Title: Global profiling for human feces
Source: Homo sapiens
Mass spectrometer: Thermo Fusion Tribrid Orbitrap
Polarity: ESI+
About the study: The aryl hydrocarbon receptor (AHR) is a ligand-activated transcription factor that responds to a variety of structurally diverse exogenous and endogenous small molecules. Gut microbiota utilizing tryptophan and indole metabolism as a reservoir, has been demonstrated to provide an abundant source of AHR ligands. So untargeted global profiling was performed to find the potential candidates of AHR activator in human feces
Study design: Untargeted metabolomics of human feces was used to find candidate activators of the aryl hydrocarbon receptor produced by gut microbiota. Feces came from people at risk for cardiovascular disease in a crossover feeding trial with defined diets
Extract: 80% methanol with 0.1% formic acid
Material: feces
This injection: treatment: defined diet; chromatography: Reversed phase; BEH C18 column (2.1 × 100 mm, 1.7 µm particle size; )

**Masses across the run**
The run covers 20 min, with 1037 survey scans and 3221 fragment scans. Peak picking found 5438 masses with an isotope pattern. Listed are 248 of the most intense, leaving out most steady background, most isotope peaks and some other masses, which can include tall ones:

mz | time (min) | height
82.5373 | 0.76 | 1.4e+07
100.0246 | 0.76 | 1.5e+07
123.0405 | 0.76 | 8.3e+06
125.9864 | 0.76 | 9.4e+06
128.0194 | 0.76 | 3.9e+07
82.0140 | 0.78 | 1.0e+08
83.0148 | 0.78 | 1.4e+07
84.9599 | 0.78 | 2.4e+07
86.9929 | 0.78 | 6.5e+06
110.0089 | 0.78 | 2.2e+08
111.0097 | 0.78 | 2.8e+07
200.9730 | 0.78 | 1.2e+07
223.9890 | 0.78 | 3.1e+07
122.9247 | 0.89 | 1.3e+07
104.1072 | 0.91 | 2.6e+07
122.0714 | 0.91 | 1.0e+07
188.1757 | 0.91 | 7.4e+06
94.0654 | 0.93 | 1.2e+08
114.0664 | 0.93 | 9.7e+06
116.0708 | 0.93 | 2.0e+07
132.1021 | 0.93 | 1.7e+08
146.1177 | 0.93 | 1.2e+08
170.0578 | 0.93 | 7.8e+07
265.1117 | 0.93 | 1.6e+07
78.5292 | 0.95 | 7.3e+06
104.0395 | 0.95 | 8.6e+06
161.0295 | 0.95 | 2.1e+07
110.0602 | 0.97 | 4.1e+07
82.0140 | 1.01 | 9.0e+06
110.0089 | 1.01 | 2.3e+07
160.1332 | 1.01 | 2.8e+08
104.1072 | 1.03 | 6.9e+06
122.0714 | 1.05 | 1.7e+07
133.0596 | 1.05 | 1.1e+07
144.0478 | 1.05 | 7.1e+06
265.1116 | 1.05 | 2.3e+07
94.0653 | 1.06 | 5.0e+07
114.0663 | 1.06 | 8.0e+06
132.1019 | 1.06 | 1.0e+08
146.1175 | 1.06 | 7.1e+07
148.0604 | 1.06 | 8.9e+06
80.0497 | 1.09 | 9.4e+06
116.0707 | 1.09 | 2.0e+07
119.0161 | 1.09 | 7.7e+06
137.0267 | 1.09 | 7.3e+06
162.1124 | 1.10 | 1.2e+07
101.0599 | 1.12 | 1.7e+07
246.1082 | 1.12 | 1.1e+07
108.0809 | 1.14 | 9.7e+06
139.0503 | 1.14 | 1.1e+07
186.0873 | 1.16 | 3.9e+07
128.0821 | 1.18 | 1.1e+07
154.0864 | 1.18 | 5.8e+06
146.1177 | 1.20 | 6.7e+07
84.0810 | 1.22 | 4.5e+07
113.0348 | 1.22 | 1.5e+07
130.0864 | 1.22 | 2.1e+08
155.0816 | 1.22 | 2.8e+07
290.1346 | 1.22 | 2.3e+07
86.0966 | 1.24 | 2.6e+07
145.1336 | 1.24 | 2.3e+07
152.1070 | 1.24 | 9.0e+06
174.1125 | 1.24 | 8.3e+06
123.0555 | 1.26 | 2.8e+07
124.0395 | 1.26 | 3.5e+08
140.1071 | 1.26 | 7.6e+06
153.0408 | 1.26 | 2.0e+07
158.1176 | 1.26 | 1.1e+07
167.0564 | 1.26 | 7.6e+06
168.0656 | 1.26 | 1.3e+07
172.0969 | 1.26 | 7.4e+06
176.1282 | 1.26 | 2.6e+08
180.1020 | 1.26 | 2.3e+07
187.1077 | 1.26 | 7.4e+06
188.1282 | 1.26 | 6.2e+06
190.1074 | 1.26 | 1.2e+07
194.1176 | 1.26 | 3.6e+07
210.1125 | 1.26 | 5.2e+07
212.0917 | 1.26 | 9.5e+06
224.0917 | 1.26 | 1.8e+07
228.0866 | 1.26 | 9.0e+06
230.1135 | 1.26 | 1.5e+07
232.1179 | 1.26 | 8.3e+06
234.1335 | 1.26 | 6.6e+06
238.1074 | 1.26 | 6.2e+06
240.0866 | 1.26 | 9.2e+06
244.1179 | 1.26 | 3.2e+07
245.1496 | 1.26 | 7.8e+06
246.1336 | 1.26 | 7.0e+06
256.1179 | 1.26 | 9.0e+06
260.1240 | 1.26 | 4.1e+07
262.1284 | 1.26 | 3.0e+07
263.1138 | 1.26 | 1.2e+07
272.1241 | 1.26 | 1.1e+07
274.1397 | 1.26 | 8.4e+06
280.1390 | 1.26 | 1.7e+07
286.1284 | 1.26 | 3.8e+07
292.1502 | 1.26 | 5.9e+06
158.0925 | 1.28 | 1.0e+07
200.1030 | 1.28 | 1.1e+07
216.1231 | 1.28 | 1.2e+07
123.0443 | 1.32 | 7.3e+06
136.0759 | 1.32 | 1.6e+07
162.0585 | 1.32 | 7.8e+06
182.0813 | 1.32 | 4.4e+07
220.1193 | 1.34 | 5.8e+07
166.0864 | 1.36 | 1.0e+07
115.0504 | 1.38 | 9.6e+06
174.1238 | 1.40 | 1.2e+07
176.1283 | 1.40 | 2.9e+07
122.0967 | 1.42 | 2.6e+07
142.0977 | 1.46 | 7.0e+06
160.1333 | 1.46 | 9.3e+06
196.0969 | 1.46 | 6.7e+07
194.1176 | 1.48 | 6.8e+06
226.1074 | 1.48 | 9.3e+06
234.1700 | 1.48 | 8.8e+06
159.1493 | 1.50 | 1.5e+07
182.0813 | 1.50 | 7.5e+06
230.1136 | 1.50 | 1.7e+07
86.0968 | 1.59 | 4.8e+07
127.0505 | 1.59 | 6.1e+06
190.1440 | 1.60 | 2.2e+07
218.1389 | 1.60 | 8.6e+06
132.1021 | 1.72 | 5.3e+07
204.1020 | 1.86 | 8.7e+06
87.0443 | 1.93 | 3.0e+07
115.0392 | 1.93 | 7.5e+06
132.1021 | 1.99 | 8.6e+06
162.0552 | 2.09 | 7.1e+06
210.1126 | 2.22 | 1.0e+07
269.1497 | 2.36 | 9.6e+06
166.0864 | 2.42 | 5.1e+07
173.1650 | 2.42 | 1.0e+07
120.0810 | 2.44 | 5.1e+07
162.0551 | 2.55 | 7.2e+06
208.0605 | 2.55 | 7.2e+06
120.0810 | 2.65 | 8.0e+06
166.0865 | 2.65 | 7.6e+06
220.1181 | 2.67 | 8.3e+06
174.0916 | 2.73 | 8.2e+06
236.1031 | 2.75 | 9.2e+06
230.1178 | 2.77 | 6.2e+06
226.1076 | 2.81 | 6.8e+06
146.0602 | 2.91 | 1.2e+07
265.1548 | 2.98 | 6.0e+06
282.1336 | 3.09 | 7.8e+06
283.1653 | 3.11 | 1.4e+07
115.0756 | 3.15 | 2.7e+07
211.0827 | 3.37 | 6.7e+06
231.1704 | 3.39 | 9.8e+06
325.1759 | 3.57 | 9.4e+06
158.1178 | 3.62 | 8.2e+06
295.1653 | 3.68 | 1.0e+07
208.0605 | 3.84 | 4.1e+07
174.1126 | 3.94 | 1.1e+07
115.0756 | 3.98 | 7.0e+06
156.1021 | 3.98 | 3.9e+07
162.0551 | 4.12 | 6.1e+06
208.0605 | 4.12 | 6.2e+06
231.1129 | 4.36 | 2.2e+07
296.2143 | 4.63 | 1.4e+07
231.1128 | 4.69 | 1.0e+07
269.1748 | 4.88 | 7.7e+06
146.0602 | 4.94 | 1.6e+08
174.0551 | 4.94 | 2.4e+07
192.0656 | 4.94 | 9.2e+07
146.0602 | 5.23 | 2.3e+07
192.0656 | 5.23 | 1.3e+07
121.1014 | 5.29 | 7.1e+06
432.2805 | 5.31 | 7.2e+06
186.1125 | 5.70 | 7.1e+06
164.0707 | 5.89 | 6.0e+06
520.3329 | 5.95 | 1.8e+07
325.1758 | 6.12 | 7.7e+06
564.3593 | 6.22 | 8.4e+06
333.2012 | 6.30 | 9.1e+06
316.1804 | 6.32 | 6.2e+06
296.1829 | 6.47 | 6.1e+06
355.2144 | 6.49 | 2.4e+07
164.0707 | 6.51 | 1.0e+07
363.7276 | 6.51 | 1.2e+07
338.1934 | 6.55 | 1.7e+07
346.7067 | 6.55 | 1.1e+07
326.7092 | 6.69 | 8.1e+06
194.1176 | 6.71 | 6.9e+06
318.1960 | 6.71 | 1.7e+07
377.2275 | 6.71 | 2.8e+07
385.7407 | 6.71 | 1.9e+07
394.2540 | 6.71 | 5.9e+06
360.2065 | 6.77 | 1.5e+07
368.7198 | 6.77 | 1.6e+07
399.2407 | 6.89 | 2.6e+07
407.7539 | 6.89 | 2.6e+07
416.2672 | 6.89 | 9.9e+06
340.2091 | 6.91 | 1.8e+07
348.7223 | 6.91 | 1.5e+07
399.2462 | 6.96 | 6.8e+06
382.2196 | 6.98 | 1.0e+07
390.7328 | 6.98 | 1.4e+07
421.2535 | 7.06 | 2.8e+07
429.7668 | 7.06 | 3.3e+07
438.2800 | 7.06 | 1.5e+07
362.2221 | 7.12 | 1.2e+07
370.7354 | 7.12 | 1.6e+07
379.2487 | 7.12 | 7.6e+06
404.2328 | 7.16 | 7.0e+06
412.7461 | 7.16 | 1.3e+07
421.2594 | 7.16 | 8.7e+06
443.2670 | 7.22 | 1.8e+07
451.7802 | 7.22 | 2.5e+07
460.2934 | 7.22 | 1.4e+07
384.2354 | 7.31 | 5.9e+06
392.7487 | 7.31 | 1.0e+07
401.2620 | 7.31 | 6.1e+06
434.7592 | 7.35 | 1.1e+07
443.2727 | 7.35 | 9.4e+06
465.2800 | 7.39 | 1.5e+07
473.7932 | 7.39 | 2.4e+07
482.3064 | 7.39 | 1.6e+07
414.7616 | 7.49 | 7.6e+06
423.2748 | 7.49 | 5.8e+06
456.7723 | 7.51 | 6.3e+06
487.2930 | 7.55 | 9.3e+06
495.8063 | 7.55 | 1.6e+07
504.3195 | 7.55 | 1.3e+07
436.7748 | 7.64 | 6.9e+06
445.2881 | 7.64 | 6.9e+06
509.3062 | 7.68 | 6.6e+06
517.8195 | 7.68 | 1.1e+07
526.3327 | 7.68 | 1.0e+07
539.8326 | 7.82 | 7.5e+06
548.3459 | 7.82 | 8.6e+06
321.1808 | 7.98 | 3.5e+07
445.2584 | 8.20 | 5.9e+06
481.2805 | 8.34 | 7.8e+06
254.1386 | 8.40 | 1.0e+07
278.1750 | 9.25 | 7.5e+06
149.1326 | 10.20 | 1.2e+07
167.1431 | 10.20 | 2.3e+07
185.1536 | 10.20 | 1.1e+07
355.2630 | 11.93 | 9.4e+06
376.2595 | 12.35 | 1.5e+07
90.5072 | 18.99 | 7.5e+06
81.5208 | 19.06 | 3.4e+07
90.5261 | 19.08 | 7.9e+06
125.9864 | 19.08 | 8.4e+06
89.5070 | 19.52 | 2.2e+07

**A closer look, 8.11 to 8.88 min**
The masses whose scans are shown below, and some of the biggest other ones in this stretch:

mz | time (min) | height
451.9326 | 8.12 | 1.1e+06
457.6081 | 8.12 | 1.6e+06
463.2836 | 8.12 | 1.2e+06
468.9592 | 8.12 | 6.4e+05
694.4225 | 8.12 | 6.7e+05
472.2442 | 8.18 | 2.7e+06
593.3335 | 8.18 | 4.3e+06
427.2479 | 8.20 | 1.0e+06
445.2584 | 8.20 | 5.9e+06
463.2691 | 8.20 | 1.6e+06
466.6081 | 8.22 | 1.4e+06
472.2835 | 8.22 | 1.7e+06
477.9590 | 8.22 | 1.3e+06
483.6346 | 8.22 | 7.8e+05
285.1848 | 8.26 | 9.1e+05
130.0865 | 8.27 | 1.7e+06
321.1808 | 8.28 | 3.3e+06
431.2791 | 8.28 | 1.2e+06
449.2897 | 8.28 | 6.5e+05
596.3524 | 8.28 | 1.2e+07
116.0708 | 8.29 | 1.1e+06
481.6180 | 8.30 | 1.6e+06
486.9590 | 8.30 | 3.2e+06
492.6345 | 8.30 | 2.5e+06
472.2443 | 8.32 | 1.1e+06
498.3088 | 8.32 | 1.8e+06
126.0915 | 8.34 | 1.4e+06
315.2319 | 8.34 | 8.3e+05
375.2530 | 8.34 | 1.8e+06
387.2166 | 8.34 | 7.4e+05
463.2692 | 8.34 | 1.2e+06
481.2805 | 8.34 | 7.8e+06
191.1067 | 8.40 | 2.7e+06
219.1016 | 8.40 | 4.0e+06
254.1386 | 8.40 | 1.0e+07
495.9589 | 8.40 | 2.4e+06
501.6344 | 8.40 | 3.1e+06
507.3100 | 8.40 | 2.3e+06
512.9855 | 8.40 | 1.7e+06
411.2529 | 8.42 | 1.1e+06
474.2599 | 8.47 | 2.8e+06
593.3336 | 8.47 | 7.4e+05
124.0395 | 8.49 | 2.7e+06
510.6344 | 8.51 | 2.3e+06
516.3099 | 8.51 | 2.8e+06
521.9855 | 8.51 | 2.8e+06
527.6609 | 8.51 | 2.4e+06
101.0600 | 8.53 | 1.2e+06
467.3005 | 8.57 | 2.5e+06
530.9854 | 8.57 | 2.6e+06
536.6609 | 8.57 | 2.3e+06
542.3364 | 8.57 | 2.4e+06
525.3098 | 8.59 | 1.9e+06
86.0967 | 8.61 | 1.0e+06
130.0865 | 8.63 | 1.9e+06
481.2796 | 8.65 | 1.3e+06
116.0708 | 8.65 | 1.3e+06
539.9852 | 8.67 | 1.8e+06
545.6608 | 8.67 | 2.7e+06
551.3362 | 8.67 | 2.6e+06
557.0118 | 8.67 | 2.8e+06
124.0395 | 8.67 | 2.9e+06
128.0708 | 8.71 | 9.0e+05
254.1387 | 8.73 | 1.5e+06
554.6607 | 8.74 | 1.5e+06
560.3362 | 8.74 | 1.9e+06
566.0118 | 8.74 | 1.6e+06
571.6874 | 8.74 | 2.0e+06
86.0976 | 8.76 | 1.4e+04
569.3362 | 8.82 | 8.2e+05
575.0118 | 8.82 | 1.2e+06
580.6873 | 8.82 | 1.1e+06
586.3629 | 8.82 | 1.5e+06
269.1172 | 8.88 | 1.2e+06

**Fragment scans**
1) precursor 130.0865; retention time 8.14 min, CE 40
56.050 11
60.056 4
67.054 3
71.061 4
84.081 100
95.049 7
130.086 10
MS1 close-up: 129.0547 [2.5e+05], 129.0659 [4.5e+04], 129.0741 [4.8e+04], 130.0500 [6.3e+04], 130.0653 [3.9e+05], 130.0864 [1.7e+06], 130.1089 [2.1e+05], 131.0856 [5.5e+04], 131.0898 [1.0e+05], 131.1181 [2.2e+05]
Ion C6H12NO2+, likely [M+H]+ of C6H11NO2; structure open. Confidence 0.99. Likely class: Carboxylic acids and derivatives.
Ranked candidates for C6H11NO2 [M+H]+:
Pipecolic acid, O=C(O)C1CCCCN1: 38%
cycloleucine, NC1(C(=O)O)CCCC1: 4%
N-Methyl-L-proline, CN1CCCC1C(=O)O: 4%
other: 54%
Peak formulas, by exact mass:
130.086 C6H12NO2+ (precursor)
95.049 C6H7O+ (H2O + NH3 lost)
84.081 C5H10N+ (CH2O2 lost)
56.050 C3H6N+ (C3H6O2 lost)

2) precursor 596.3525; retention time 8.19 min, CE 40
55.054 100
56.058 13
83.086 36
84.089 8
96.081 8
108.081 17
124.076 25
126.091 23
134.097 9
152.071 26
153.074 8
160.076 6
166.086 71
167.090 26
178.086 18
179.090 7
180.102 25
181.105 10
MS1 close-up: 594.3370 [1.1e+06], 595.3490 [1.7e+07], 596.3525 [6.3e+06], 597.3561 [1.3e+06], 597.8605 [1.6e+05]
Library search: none. Formula: undetermined.

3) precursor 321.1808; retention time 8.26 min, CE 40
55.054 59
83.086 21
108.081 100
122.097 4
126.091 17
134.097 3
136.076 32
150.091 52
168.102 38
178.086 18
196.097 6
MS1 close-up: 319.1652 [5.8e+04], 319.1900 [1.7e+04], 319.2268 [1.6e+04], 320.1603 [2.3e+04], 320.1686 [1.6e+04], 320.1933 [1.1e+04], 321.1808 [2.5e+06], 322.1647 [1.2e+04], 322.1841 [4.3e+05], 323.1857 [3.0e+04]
Ion C17H25N2O4+, likely [M+H]+ of C17H24N2O4; structure open. Confidence 0.88.
Peak formulas, by exact mass:
196.097 C10H14NO3+ (C7H11NO lost)
178.086 C10H12NO2+ (C7H13NO2 lost)
168.102 C9H14NO2+ (C8H11NO2 lost)
150.091 C9H12NO+ (C8H13NO3 lost)
136.076 C8H10NO+ (C9H15NO3 lost)
126.091 C7H12NO+ (C10H13NO3 lost)
108.081 C7H10N+
83.086 C6H11+
55.054 C4H7+

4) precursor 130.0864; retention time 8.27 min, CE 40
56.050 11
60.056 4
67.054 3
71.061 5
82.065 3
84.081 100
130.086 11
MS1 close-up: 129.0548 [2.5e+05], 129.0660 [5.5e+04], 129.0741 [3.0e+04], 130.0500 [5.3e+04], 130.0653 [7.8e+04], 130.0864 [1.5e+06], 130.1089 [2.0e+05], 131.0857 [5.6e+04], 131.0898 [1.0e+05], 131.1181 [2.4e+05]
Ion C6H12NO2+, likely [M+H]+ of C6H11NO2; structure open. Confidence 0.99. Likely class: Carboxylic acids and derivatives.
Ranked candidates for C6H11NO2 [M+H]+:
Pipecolic acid, O=C(O)C1CCCCN1: 38%
cycloleucine, NC1(C(=O)O)CCCC1: 4%
N-Methyl-L-proline, CN1CCCC1C(=O)O: 4%
other: 54%
Peak formulas, by exact mass:
130.086 C6H12NO2+ (precursor)
84.081 C5H10N+ (CH2O2 lost)
56.050 C3H6N+ (C3H6O2 lost)

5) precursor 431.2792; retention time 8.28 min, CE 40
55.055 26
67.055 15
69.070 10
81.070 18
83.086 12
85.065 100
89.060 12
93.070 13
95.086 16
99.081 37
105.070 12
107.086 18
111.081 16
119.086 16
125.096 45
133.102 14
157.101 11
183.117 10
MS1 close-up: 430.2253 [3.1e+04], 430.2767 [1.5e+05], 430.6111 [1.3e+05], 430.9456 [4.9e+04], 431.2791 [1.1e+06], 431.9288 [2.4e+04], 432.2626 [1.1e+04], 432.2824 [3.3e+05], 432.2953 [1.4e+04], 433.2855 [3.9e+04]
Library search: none. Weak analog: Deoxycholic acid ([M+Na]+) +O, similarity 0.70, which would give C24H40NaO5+. Formula candidates: C26H39O5+ 0.85. Assuming C26H39O5+: assigned product ions: 183.117 C14H15+, 157.101 C12H13+, 133.102 C10H13+, 125.096 C8H13O+, 119.086 C9H11+, 111.081 C7H11O+, 107.086 C8H11+, 105.070 C8H9+, 99.081 C6H11O+, 95.086 C7H11+, 93.070 C7H9+, 85.065 C5H9O+, 83.086 C6H11+, 81.070 C6H9+, 69.070 C5H9+, 67.055 C5H7+, 55.055 C4H7+.

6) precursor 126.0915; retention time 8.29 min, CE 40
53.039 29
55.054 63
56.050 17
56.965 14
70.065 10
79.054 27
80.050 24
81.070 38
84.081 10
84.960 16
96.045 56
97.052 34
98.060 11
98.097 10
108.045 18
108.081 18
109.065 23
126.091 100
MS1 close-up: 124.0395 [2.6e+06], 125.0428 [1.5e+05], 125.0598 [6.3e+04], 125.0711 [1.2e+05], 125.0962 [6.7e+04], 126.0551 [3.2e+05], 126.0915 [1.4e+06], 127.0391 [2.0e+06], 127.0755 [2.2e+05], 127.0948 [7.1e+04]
Ion formula C7H12NO+; adduct and structure open. Confidence 1.00.
Peak formulas, by exact mass:
126.091 C7H12NO+ (precursor)
109.065 C7H9O+ (NH3 lost)
108.081 C7H10N+ (H2O lost)
98.097 C6H12N+ (CO lost)
98.060 C5H8NO+ (C2H4 lost)
96.045 C5H6NO+ (C2H6 lost)
84.081 C5H10N+ (C2H2O lost)
81.070 C6H9+ (CH3NO lost)
80.050 C5H6N+ (C2H6O lost)
79.054 C6H7+ (CH5NO lost)
70.065 C4H8N+ (C3H4O lost)
56.050 C3H6N+ (C4H6O lost)
55.054 C4H7+ (C3H5NO lost)
53.039 C4H5+ (C3H7NO lost)

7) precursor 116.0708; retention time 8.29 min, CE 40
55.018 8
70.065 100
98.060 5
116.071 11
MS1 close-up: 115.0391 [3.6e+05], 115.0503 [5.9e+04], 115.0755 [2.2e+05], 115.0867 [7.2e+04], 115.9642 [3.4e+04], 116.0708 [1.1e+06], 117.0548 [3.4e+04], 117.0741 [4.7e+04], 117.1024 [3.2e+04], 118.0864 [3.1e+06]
Ion C5H10NO2+, likely [M+H]+ of C5H9NO2; structure open. Confidence 0.93.
Ranked candidates for C5H9NO2 [M+H]+:
Proline, O=C(O)C1CCCN1: 48%
4-iminopentanoic acid, CC(=N)CCC(=O)O: 6%
other: 46%
Peak formulas, by exact mass:
116.071 C5H10NO2+ (precursor)
98.060 C5H8NO+ (H2O lost)
70.065 C4H8N+ (CH2O2 lost)
55.018 C3H3O+ (C2H7NO lost)

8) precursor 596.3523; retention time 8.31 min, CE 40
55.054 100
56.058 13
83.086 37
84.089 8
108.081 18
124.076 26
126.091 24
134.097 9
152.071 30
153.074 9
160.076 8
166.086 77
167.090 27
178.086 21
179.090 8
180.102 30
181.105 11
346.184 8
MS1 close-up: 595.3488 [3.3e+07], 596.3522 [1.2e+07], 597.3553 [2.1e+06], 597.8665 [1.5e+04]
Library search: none. Formula: undetermined.

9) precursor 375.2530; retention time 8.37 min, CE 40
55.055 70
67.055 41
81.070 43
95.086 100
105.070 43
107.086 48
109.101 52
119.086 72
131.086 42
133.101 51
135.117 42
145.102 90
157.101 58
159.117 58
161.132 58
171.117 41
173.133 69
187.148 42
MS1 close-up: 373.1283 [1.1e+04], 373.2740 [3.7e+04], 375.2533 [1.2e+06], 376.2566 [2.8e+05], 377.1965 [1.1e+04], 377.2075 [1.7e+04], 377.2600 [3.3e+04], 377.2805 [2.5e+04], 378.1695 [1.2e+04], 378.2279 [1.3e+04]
Ion formula C21H36NaO4+; adduct and structure open. Confidence 0.90.
Peak formulas, by exact mass:
187.148 C14H19+
173.133 C13H17+
171.117 C13H15+
161.132 C12H17+
159.117 C12H15+
157.101 C12H13+
145.102 C11H13+
135.117 C10H15+
133.101 C10H13+
131.086 C10H11+
119.086 C9H11+
109.101 C8H13+
107.086 C8H11+
105.070 C8H9+
95.086 C7H11+
81.070 C6H9+
67.055 C5H7+
55.055 C4H7+

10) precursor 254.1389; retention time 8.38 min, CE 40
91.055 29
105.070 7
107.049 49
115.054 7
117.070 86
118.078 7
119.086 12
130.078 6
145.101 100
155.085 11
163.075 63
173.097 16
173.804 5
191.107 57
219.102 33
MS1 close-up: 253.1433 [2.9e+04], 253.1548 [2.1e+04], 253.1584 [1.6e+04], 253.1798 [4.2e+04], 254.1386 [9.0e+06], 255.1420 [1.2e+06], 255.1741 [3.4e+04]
[M+NH4]+ of C13H16O4, probably Ibuprofen carboxy acid, CC(Cc1ccc(C(C)C(=O)O)cc1)C(=O)O. Confidence 0.83. Likely class: Phenylpropanoic acids.
Ranked candidates for C13H16O4 [M+NH4]+:
Ibuprofen carboxy acid, CC(Cc1ccc(C(C)C(=O)O)cc1)C(=O)O: 83%
2-[3-(1-carboxyethyl)-5-methylphenyl]propanoic acid, Cc1cc(C(C)C(=O)O)cc(C(C)C(=O)O)c1: 4%
other: 13%
Peak formulas, by exact mass:
219.102 C13H15O3+ (H2O + NH3 lost)
191.107 C12H15O2+ (CH5NO2 lost)
173.097 C12H13O+
163.075 C10H11O2+ (C3H9NO2 lost)
145.101 C11H13+ (C2H7NO4 lost)
119.086 C9H11+ (C4H9NO4 lost)
117.070 C9H9+ (C4H11NO4 lost)
115.054 C9H7+
107.049 C7H7O+ (C6H13NO3 lost)
105.070 C8H9+ (C5H11NO4 lost)
91.055 C7H7+ benzyl/tropylium

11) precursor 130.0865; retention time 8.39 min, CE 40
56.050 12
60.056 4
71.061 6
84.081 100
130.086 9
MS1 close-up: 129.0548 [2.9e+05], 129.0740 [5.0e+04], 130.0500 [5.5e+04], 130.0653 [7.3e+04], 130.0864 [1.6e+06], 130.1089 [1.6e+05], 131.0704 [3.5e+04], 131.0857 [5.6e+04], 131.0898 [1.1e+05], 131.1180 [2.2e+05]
Ion C6H12NO2+, likely [M+H]+ of C6H11NO2; structure open. Confidence 0.99. Likely class: Carboxylic acids and derivatives.
Ranked candidates for C6H11NO2 [M+H]+:
Pipecolic acid, O=C(O)C1CCCCN1: 38%
cycloleucine, NC1(C(=O)O)CCCC1: 4%
N-Methyl-L-proline, CN1CCCC1C(=O)O: 4%
other: 54%
Peak formulas, by exact mass:
130.086 C6H12NO2+ (precursor)
84.081 C5H10N+ (CH2O2 lost)
56.050 C3H6N+ (C3H6O2 lost)

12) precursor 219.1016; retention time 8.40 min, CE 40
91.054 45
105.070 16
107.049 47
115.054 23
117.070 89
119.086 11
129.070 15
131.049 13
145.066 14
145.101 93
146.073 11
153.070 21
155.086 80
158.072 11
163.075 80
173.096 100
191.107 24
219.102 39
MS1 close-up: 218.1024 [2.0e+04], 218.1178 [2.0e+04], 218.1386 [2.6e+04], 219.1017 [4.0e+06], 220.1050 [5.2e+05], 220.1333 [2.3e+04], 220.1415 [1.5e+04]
Elutes with scan 10, and the two masses fit one molecule, C13H16O4, as [M+NH4]+ there and [M+H-H2O]+ here. So this ion is probably C13H15O3+.
Peak formulas, by exact mass:
219.102 C13H15O3+ (precursor)
191.107 C12H15O2+ (CO lost)
173.096 C12H13O+ (CH2O2 lost)
163.075 C10H11O2+ (C3H4O lost)
158.072 C11H10O+•
155.086 C12H11+ (CH2O2 + H2O lost)
153.070 C12H9+
146.073 C10H10O+•
145.101 C11H13+ (C2H2O3 lost)
145.066 C10H9O+ (C3H6O2 lost)
131.049 C9H7O+ (C4H8O2 lost)
129.070 C10H9+ (C3H6O3 lost)
119.086 C9H11+ (C4H4O3 lost)
117.070 C9H9+ (C4H6O3 lost)
115.054 C9H7+ (C4H8O3 lost)
107.049 C7H7O+ (C6H8O2 lost)
105.070 C8H9+ (C5H6O3 lost)
91.054 C7H7+ (C6H8O3 lost)

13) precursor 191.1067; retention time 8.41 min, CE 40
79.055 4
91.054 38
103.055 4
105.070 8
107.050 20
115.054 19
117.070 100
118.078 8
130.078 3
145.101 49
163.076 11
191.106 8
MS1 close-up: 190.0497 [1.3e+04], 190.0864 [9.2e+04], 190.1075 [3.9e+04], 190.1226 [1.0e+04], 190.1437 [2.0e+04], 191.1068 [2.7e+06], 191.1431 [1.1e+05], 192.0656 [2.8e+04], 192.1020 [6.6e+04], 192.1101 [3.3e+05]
Comes out with scan 10, which has this ion among its fragments, so it may be a piece broken off in the ion source. Without that clue: Ion formula C12H15O2+; adduct and structure open. Confidence 1.00.
Peak formulas, by exact mass:
191.106 C12H15O2+ (precursor)
163.076 C10H11O2+ (C2H4 lost)
145.101 C11H13+ (CH2O2 lost)
117.070 C9H9+ (C3H6O2 lost)
115.054 C9H7+ (C3H8O2 lost)
107.050 C7H7O+ (C5H8O lost)
105.070 C8H9+ (C4H6O2 lost)
91.054 C7H7+ (C5H8O2 lost)

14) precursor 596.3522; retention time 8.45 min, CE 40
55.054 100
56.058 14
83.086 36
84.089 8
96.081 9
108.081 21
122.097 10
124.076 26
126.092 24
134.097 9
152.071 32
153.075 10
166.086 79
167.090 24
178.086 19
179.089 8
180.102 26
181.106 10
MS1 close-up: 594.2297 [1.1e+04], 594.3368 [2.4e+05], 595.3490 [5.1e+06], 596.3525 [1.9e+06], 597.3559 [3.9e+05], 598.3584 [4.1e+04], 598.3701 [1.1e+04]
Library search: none. Formula: undetermined.

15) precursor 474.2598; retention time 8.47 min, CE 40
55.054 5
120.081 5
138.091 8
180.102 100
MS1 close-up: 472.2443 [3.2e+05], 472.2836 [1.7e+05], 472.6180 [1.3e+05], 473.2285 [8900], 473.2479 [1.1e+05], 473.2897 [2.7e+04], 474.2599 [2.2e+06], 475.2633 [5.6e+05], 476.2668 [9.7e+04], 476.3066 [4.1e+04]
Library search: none. Formula candidates: C21H42NNaO7P+ 0.70; C25H36N3O6+ 0.10. Top candidate: [M+Na]+ of C21H42NO7P. Assuming C21H42NNaO7P+: fragments: 180.102 C10H14NO2+, 138.091 C8H12NO+, 120.081 C8H10N+, 55.054 C4H7+.

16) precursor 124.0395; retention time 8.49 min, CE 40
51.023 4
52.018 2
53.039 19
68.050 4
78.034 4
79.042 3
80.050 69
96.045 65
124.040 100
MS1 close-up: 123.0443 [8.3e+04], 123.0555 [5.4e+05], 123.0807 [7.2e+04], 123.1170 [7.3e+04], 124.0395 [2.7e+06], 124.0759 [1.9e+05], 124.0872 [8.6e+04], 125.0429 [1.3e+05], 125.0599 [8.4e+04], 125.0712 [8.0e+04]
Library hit: nicotinic acid; C6H5NO2; [M+H]+; O=C(O)c1cccnc1. The isomer Isonicotinic acid (O=C(O)c1ccncc1) fits about as well.
Peak formulas, by exact mass:
124.040 C6H6NO2+ (precursor)
96.045 C5H6NO+ (CO lost)
80.050 C5H6N+ (CO2 lost)
78.034 C5H4N+ (CH2O2 lost)
68.050 C4H6N+ (C2O2 lost)
53.039 C4H5+ (C2HNO2 lost)
52.018 C3H2N+ (C3H4O2 lost)

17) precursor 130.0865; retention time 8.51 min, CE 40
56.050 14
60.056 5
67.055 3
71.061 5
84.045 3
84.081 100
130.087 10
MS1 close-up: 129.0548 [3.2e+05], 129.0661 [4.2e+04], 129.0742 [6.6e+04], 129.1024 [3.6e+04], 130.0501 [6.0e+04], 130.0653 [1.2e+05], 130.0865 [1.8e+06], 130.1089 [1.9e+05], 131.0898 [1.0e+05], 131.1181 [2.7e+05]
Ion C6H12NO2+, likely [M+H]+ of C6H11NO2; structure open. Confidence 0.99. Likely class: Carboxylic acids and derivatives.
Ranked candidates for C6H11NO2 [M+H]+:
Pipecolic acid, O=C(O)C1CCCCN1: 38%
cycloleucine, NC1(C(=O)O)CCCC1: 4%
N-Methyl-L-proline, CN1CCCC1C(=O)O: 4%
other: 54%
Peak formulas, by exact mass:
130.087 C6H12NO2+ (precursor)
84.081 C5H10N+ (CH2O2 lost)
56.050 C3H6N+ (C3H6O2 lost)

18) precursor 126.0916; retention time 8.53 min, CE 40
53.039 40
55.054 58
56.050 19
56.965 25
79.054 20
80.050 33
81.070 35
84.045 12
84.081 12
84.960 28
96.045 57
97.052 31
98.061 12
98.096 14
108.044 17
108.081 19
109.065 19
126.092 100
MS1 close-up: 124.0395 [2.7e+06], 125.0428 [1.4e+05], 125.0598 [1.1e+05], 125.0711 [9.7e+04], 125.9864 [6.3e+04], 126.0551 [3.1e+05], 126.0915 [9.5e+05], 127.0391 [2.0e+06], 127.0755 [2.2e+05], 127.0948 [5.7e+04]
Ion formula C7H12NO+; adduct and structure open. Confidence 1.00.
Peak formulas, by exact mass:
126.092 C7H12NO+ (precursor)
109.065 C7H9O+ (NH3 lost)
108.081 C7H10N+ (H2O lost)
98.096 C6H12N+ (CO lost)
98.061 C5H8NO+ (C2H4 lost)
96.045 C5H6NO+ (C2H6 lost)
84.081 C5H10N+ (C2H2O lost)
84.045 C4H6NO+ (C3H6 lost)
81.070 C6H9+ (CH3NO lost)
80.050 C5H6N+ (C2H6O lost)
79.054 C6H7+ (CH5NO lost)
56.050 C3H6N+ (C4H6O lost)
55.054 C4H7+ (C3H5NO lost)
53.039 C4H5+ (C3H7NO lost)

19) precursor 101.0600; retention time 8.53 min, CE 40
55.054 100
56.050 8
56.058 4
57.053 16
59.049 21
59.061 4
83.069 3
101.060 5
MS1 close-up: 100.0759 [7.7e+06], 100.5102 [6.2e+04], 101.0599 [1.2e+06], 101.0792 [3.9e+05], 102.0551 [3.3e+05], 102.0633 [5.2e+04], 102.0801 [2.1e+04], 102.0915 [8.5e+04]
Ion C5H9O2+, likely [M+H]+ of C5H8O2; structure open. Confidence 0.98.
Ranked candidates for C5H8O2 [M+H]+:
5-valerolactone, O=C1CCCCO1: 44%
Gamma-Valerolactone, CC1CCC(=O)O1: 5%
other: 51%
Peak formulas, by exact mass:
101.060 C5H9O2+ (precursor)
59.049 C3H7O+ (C2H2O lost)
55.054 C4H7+ (CH2O2 lost)

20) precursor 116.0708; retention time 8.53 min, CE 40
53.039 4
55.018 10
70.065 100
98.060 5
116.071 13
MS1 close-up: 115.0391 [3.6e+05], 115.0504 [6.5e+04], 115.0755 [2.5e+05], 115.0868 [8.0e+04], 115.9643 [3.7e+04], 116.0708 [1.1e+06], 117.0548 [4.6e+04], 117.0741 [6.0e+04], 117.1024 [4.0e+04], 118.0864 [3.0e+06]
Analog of 5-aminolevulinic acid (NCC(=O)CCC(=O)O); mass difference -15.9949, -O. That gives C5H9NO2 ([M+H]+). The link is tentative.
Peak formulas, by exact mass:
116.071 C5H10NO2+ (precursor)
98.060 C5H8NO+ (H2O lost)
70.065 C4H8N+ (CH2O2 lost)
55.018 C3H3O+ (C2H7NO lost)
53.039 C4H5+ (CH5NO2 lost)

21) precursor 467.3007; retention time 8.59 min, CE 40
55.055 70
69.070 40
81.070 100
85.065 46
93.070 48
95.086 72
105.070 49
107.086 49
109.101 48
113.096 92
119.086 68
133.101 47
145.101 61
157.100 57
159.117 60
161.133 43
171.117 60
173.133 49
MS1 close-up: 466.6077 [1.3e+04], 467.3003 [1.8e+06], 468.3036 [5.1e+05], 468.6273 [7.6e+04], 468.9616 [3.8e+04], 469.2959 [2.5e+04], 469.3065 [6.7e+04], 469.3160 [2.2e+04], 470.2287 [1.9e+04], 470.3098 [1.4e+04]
Best ion formula, uncertain: C26H43O7+. Confidence 0.81.
Peak formulas, by exact mass:
173.133 C13H17+
171.117 C13H15+
161.133 C12H17+
159.117 C12H15+
145.101 C11H13+
133.101 C10H13+
119.086 C9H11+
113.096 C7H13O+
109.101 C8H13+
107.086 C8H11+
105.070 C8H9+
95.086 C7H11+
93.070 C7H9+
85.065 C5H9O+
81.070 C6H9+
69.070 C5H9+
55.055 C4H7+

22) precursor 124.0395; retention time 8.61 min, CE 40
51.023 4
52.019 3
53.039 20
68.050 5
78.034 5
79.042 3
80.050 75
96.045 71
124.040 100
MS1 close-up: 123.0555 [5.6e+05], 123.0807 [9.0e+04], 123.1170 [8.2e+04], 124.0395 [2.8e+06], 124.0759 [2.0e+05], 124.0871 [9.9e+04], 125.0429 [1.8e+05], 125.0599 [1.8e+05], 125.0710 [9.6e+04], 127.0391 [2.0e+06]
nicotinic acid, C6H5NO2, [M+H]+, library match (level 2). SMILES O=C(O)c1cccnc1 Alternative with the same formula: Isonicotinic acid (O=C(O)c1ccncc1).
Peak formulas, by exact mass:
124.040 C6H6NO2+ (precursor)
96.045 C5H6NO+ (CO lost)
80.050 C5H6N+ (CO2 lost)
78.034 C5H4N+ (CH2O2 lost)
68.050 C4H6N+ (C2O2 lost)
53.039 C4H5+ (C2HNO2 lost)
52.019 C3H2N+ (C3H4O2 lost)

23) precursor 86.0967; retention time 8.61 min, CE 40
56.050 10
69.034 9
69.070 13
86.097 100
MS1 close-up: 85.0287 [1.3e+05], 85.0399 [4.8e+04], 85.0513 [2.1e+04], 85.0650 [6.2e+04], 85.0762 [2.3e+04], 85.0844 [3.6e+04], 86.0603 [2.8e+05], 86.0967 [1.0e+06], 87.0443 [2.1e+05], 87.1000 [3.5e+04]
Ion C5H12N+, likely [M+H]+ of C5H11N; structure open. Confidence 0.87.
Ranked candidates for C5H11N [M+H]+:
Piperidine, C1CCNCC1: 29%
Cyclopentylamine, NC1CCCC1: 5%
other: 66%
Peak formulas, by exact mass:
86.097 C5H12N+ (precursor)
69.070 C5H9+ (NH3 lost)
56.050 C3H6N+ (C2H6 lost)

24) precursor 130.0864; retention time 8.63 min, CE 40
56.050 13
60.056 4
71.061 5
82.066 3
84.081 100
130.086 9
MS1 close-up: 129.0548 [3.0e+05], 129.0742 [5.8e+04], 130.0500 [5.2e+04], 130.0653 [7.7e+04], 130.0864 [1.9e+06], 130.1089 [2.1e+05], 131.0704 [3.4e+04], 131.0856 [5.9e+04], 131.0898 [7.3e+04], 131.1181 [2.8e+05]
Ion C6H12NO2+, likely [M+H]+ of C6H11NO2; structure open. Confidence 0.99. Likely class: Carboxylic acids and derivatives.
Ranked candidates for C6H11NO2 [M+H]+:
Pipecolic acid, O=C(O)C1CCCCN1: 38%
cycloleucine, NC1(C(=O)O)CCCC1: 4%
N-Methyl-L-proline, CN1CCCC1C(=O)O: 4%
other: 54%
Peak formulas, by exact mass:
130.086 C6H12NO2+ (precursor)
84.081 C5H10N+ (CH2O2 lost)
56.050 C3H6N+ (C3H6O2 lost)

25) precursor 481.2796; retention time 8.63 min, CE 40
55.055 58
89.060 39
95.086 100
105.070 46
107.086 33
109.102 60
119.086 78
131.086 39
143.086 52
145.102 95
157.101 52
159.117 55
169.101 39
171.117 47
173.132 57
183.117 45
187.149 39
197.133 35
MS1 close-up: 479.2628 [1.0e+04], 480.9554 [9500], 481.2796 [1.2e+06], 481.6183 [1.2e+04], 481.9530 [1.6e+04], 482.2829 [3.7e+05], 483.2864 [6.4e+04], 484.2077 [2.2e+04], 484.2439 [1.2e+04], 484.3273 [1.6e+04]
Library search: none. Formula candidates: C26H41O8+ 0.82. Top candidate: [M+H]+ of C26H40O8. Assuming C26H41O8+: fragment formulas: 197.133 C15H17+, 187.149 C14H19+, 183.117 C14H15+, 173.132 C13H17+, 171.117 C13H15+, 169.101 C13H13+, 159.117 C12H15+, 157.101 C12H13+, 145.102 C11H13+, 143.086 C11H11+, 131.086 C10H11+, 119.086 C9H11+, 109.102 C8H13+, 107.086 C8H11+, 105.070 C8H9+, 95.086 C7H11+, 89.060 C4H9O2+, 55.055 C4H7+.

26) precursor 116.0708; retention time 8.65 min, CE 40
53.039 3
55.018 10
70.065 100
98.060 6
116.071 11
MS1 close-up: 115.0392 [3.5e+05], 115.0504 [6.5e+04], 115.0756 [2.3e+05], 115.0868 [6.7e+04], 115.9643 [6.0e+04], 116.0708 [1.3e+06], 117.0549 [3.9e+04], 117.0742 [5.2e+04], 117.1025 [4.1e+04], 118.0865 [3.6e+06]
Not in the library, but it fragments like 5-aminolevulinic acid (NCC(=O)CCC(=O)O) offset by -15.9949 = -O. So [M+H]+ of C5H9NO2. Most simply one oxygen fewer (a deoxy form), position undetermined. The formula is firmer than the structure.
Peak formulas, by exact mass:
116.071 C5H10NO2+ (precursor)
98.060 C5H8NO+ (H2O lost)
70.065 C4H8N+ (CH2O2 lost)
55.018 C3H3O+ (C2H7NO lost)
53.039 C4H5+ (CH5NO2 lost)

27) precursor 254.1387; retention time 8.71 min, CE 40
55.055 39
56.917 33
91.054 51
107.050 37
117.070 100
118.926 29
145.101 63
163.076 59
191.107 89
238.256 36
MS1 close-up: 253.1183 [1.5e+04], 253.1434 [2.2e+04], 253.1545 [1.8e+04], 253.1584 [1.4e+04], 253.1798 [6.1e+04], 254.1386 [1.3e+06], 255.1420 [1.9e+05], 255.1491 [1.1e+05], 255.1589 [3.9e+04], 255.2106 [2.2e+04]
C13H16O4, seen as [M+NH4]+; assigned to Ibuprofen carboxy acid, CC(Cc1ccc(C(C)C(=O)O)cc1)C(=O)O. Confidence 0.96. Likely class: Phenylpropanoic acids.
Ranked candidates for C13H16O4 [M+NH4]+:
Ibuprofen carboxy acid, CC(Cc1ccc(C(C)C(=O)O)cc1)C(=O)O: 96%
other: 4%
Peak formulas, by exact mass:
191.107 C12H15O2+ (CH5NO2 lost)
163.076 C10H11O2+ (C3H9NO2 lost)
145.101 C11H13+ (C2H7NO4 lost)
117.070 C9H9+ (C4H11NO4 lost)
107.050 C7H7O+ (C6H13NO3 lost)
91.054 C7H7+ benzyl/tropylium
55.055 C4H7+ (C9H13NO4 lost)

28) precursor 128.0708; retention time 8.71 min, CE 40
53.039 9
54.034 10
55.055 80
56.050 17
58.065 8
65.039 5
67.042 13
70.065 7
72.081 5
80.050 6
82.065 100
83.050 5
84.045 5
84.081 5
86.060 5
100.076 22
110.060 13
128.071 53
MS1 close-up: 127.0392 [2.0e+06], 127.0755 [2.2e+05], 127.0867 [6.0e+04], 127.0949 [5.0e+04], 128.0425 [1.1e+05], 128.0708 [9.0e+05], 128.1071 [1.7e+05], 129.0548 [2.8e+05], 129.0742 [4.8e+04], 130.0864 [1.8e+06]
Ion formula C6H10NO2+; adduct and structure open. Confidence 1.00.
Peak formulas, by exact mass:
128.071 C6H10NO2+ (precursor)
110.060 C6H8NO+ (H2O lost)
100.076 C5H10NO+ (CO lost)
86.060 C4H8NO+ (C2H2O lost)
84.081 C5H10N+ (CO2 lost)
84.045 C4H6NO+ (C2H4O lost)
83.050 C5H7O+ (CH3NO lost)
82.065 C5H8N+ (CH2O2 lost)
80.050 C5H6N+ (CH4O2 lost)
72.081 C4H10N+ (C2O2 lost)
70.065 C4H8N+ (C2H2O2 lost)
65.039 C5H5+ (CH5NO2 lost)
58.065 C3H8N+ (C3H2O2 lost)
56.050 C3H6N+ (C3H4O2 lost)
55.055 C4H7+ (C2H3NO2 lost)
54.034 C3H4N+ (C3H6O2 lost)
53.039 C4H5+ (C2H5NO2 lost)

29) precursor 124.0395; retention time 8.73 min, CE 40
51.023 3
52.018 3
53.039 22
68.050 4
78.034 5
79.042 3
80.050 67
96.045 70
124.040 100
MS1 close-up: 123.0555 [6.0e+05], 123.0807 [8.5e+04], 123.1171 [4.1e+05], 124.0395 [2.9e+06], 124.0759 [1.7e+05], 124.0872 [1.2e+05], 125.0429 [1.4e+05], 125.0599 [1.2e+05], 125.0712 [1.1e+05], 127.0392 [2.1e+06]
Level 2: nicotinic acid | C6H5NO2 | [M+H]+ | O=C(O)c1cccnc1 Ambiguous: Isonicotinic acid (O=C(O)c1ccncc1) fits too. (Pyridines and derivatives).
Peak formulas, by exact mass:
124.040 C6H6NO2+ (precursor)
96.045 C5H6NO+ (CO lost)
80.050 C5H6N+ (CO2 lost)
78.034 C5H4N+ (CH2O2 lost)
68.050 C4H6N+ (C2O2 lost)
53.039 C4H5+ (C2HNO2 lost)
52.018 C3H2N+ (C3H4O2 lost)

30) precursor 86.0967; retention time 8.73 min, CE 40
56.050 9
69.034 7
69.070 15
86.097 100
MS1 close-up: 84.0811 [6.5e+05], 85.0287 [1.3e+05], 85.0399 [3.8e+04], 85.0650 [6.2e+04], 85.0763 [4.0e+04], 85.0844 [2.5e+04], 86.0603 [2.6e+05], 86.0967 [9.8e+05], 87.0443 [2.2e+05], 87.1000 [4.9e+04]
Ion C5H12N+, likely [M+H]+ of C5H11N; structure open. Confidence 0.87.
Ranked candidates for C5H11N [M+H]+:
Piperidine, C1CCNCC1: 29%
Cyclopentylamine, NC1CCCC1: 5%
other: 66%
Peak formulas, by exact mass:
86.097 C5H12N+ (precursor)
69.070 C5H9+ (NH3 lost)
56.050 C3H6N+ (C2H6 lost)

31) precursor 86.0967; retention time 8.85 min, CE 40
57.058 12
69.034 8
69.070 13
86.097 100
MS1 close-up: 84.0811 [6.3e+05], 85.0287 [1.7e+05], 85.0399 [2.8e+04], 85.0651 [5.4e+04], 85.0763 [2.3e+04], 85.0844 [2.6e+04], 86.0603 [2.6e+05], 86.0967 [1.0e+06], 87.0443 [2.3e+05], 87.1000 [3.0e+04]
Ion C5H12N+, likely [M+H]+ of C5H11N; structure open. Confidence 0.73. Likely class: Organonitrogen compounds.
Ranked candidates for C5H11N [M+H]+:
pentan-2-imine, CCCC(C)=N: 48%
other: 52%
Peak formulas, by exact mass:
86.097 C5H12N+ (precursor)
69.070 C5H9+ (NH3 lost)

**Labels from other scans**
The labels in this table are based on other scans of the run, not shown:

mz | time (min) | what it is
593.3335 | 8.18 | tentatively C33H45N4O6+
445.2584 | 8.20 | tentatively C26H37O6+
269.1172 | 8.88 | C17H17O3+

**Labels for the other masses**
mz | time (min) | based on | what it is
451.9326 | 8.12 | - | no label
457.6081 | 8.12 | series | likely a PEG-type polymer or detergent, in a series 44.026 Da apart in neutral mass
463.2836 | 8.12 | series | likely a PEG-type polymer or detergent, in a series 44.026 Da apart in neutral mass
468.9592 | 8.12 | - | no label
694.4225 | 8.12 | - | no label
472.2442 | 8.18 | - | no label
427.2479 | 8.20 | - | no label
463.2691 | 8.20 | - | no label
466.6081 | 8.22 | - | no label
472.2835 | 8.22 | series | likely a PEG-type polymer or detergent, in a series 44.026 Da apart in neutral mass
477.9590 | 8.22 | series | likely a PEG-type polymer or detergent, in a series 44.026 Da apart in neutral mass
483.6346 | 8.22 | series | likely a PEG-type polymer or detergent, in a series 44.026 Da apart in neutral mass
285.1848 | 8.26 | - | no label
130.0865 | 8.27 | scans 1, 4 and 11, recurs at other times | probably C6H11NO2 [M+H]+ (perhaps background, or a peak's tail)
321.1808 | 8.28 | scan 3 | probably C17H24N2O4 [M+H]+
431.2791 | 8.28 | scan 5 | no label
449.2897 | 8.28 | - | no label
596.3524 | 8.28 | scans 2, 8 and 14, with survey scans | probably an isotope peak of 595.3490
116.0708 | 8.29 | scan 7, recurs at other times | probably C5H9NO2 [M+H]+ (perhaps background, or a peak's tail)
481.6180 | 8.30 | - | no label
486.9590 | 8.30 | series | likely a PEG-type polymer or detergent, in a series 44.026 Da apart in neutral mass
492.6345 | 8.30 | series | likely a PEG-type polymer or detergent, in a series 44.026 Da apart in neutral mass
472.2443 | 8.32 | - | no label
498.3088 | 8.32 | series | likely a PEG-type polymer or detergent, in a series 44.026 Da apart in neutral mass
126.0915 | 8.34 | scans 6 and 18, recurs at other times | C7H12NO+ (perhaps background, or a peak's tail)
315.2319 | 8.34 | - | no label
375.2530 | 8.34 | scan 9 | C21H36NaO4+
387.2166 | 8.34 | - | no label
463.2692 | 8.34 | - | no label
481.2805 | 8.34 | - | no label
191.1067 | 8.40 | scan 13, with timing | C12H15O2+, probably an in-source fragment of the molecule that gives 254.1386 (likely Ibuprofen carboxy acid)
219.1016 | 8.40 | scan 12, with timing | probably [M+H-H2O]+ of the molecule that gives 254.1386 (likely Ibuprofen carboxy acid)
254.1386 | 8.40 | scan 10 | likely Ibuprofen carboxy acid, C13H16O4 [M+NH4]+
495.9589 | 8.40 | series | likely a PEG-type polymer or detergent, in a series 44.026 Da apart in neutral mass
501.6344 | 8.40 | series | likely a PEG-type polymer or detergent, in a series 44.026 Da apart in neutral mass
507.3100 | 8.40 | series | likely a PEG-type polymer or detergent, in a series 44.026 Da apart in neutral mass
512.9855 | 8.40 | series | likely a PEG-type polymer or detergent, in a series 44.026 Da apart in neutral mass
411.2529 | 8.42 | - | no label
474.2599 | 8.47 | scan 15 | no label
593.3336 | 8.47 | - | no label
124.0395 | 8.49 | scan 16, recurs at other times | putatively nicotinic acid or an isomer, C6H5NO2 [M+H]+ (perhaps background, or a peak's tail)
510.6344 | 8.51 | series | likely a PEG-type polymer or detergent, in a series 44.026 Da apart in neutral mass
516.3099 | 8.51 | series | likely a PEG-type polymer or detergent, in a series 44.026 Da apart in neutral mass
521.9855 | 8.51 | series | likely a PEG-type polymer or detergent, in a series 44.026 Da apart in neutral mass
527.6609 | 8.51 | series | likely a PEG-type polymer or detergent, in a series 44.026 Da apart in neutral mass
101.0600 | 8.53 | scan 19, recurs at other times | probably C5H8O2 [M+H]+ (perhaps background, or a peak's tail)
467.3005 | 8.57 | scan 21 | tentatively C26H43O7+, in a PEG-type series, so probably a contaminant
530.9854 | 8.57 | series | likely a PEG-type polymer or detergent, in a series 44.026 Da apart in neutral mass
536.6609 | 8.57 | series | likely a PEG-type polymer or detergent, in a series 44.026 Da apart in neutral mass
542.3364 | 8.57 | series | likely a PEG-type polymer or detergent, in a series 44.026 Da apart in neutral mass
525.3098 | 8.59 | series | likely a PEG-type polymer or detergent, in a series 44.026 Da apart in neutral mass
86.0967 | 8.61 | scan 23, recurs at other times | probably C5H11N [M+H]+ (perhaps background, or a peak's tail)
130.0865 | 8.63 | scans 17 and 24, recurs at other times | probably C6H11NO2 [M+H]+ (perhaps background, or a peak's tail)
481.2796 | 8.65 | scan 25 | no label
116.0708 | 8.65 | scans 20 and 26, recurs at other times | probably C5H9NO2 [M+H]+ (perhaps background, or a peak's tail)
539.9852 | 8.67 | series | likely a PEG-type polymer or detergent, in a series 44.026 Da apart in neutral mass
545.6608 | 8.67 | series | likely a PEG-type polymer or detergent, in a series 44.026 Da apart in neutral mass
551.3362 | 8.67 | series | likely a PEG-type polymer or detergent, in a series 44.026 Da apart in neutral mass
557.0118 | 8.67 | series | likely a PEG-type polymer or detergent, in a series 44.026 Da apart in neutral mass
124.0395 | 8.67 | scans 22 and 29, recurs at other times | putatively nicotinic acid or an isomer, C6H5NO2 [M+H]+ (perhaps background, or a peak's tail)
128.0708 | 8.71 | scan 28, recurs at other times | C6H10NO2+ (perhaps background, or a peak's tail)
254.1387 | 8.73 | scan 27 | Ibuprofen carboxy acid, C13H16O4 [M+NH4]+
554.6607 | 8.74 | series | likely a PEG-type polymer or detergent, in a series 44.026 Da apart in neutral mass
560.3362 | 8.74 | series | likely a PEG-type polymer or detergent, in a series 44.026 Da apart in neutral mass
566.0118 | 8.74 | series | likely a PEG-type polymer or detergent, in a series 44.026 Da apart in neutral mass
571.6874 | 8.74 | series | likely a PEG-type polymer or detergent, in a series 44.026 Da apart in neutral mass
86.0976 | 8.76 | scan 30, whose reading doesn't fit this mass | no label
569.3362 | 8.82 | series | likely a PEG-type polymer or detergent, in a series 44.026 Da apart in neutral mass
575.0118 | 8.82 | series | likely a PEG-type polymer or detergent, in a series 44.026 Da apart in neutral mass
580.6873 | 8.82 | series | likely a PEG-type polymer or detergent, in a series 44.026 Da apart in neutral mass
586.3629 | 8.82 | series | likely a PEG-type polymer or detergent, in a series 44.026 Da apart in neutral mass

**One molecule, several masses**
- At 8.40 min, 3 masses probably come from one molecule, likely Ibuprofen carboxy acid (C13H16O4): 254.1386 [M+NH4]+, 219.1016 [M+H-H2O]+ and 191.1067 fragment.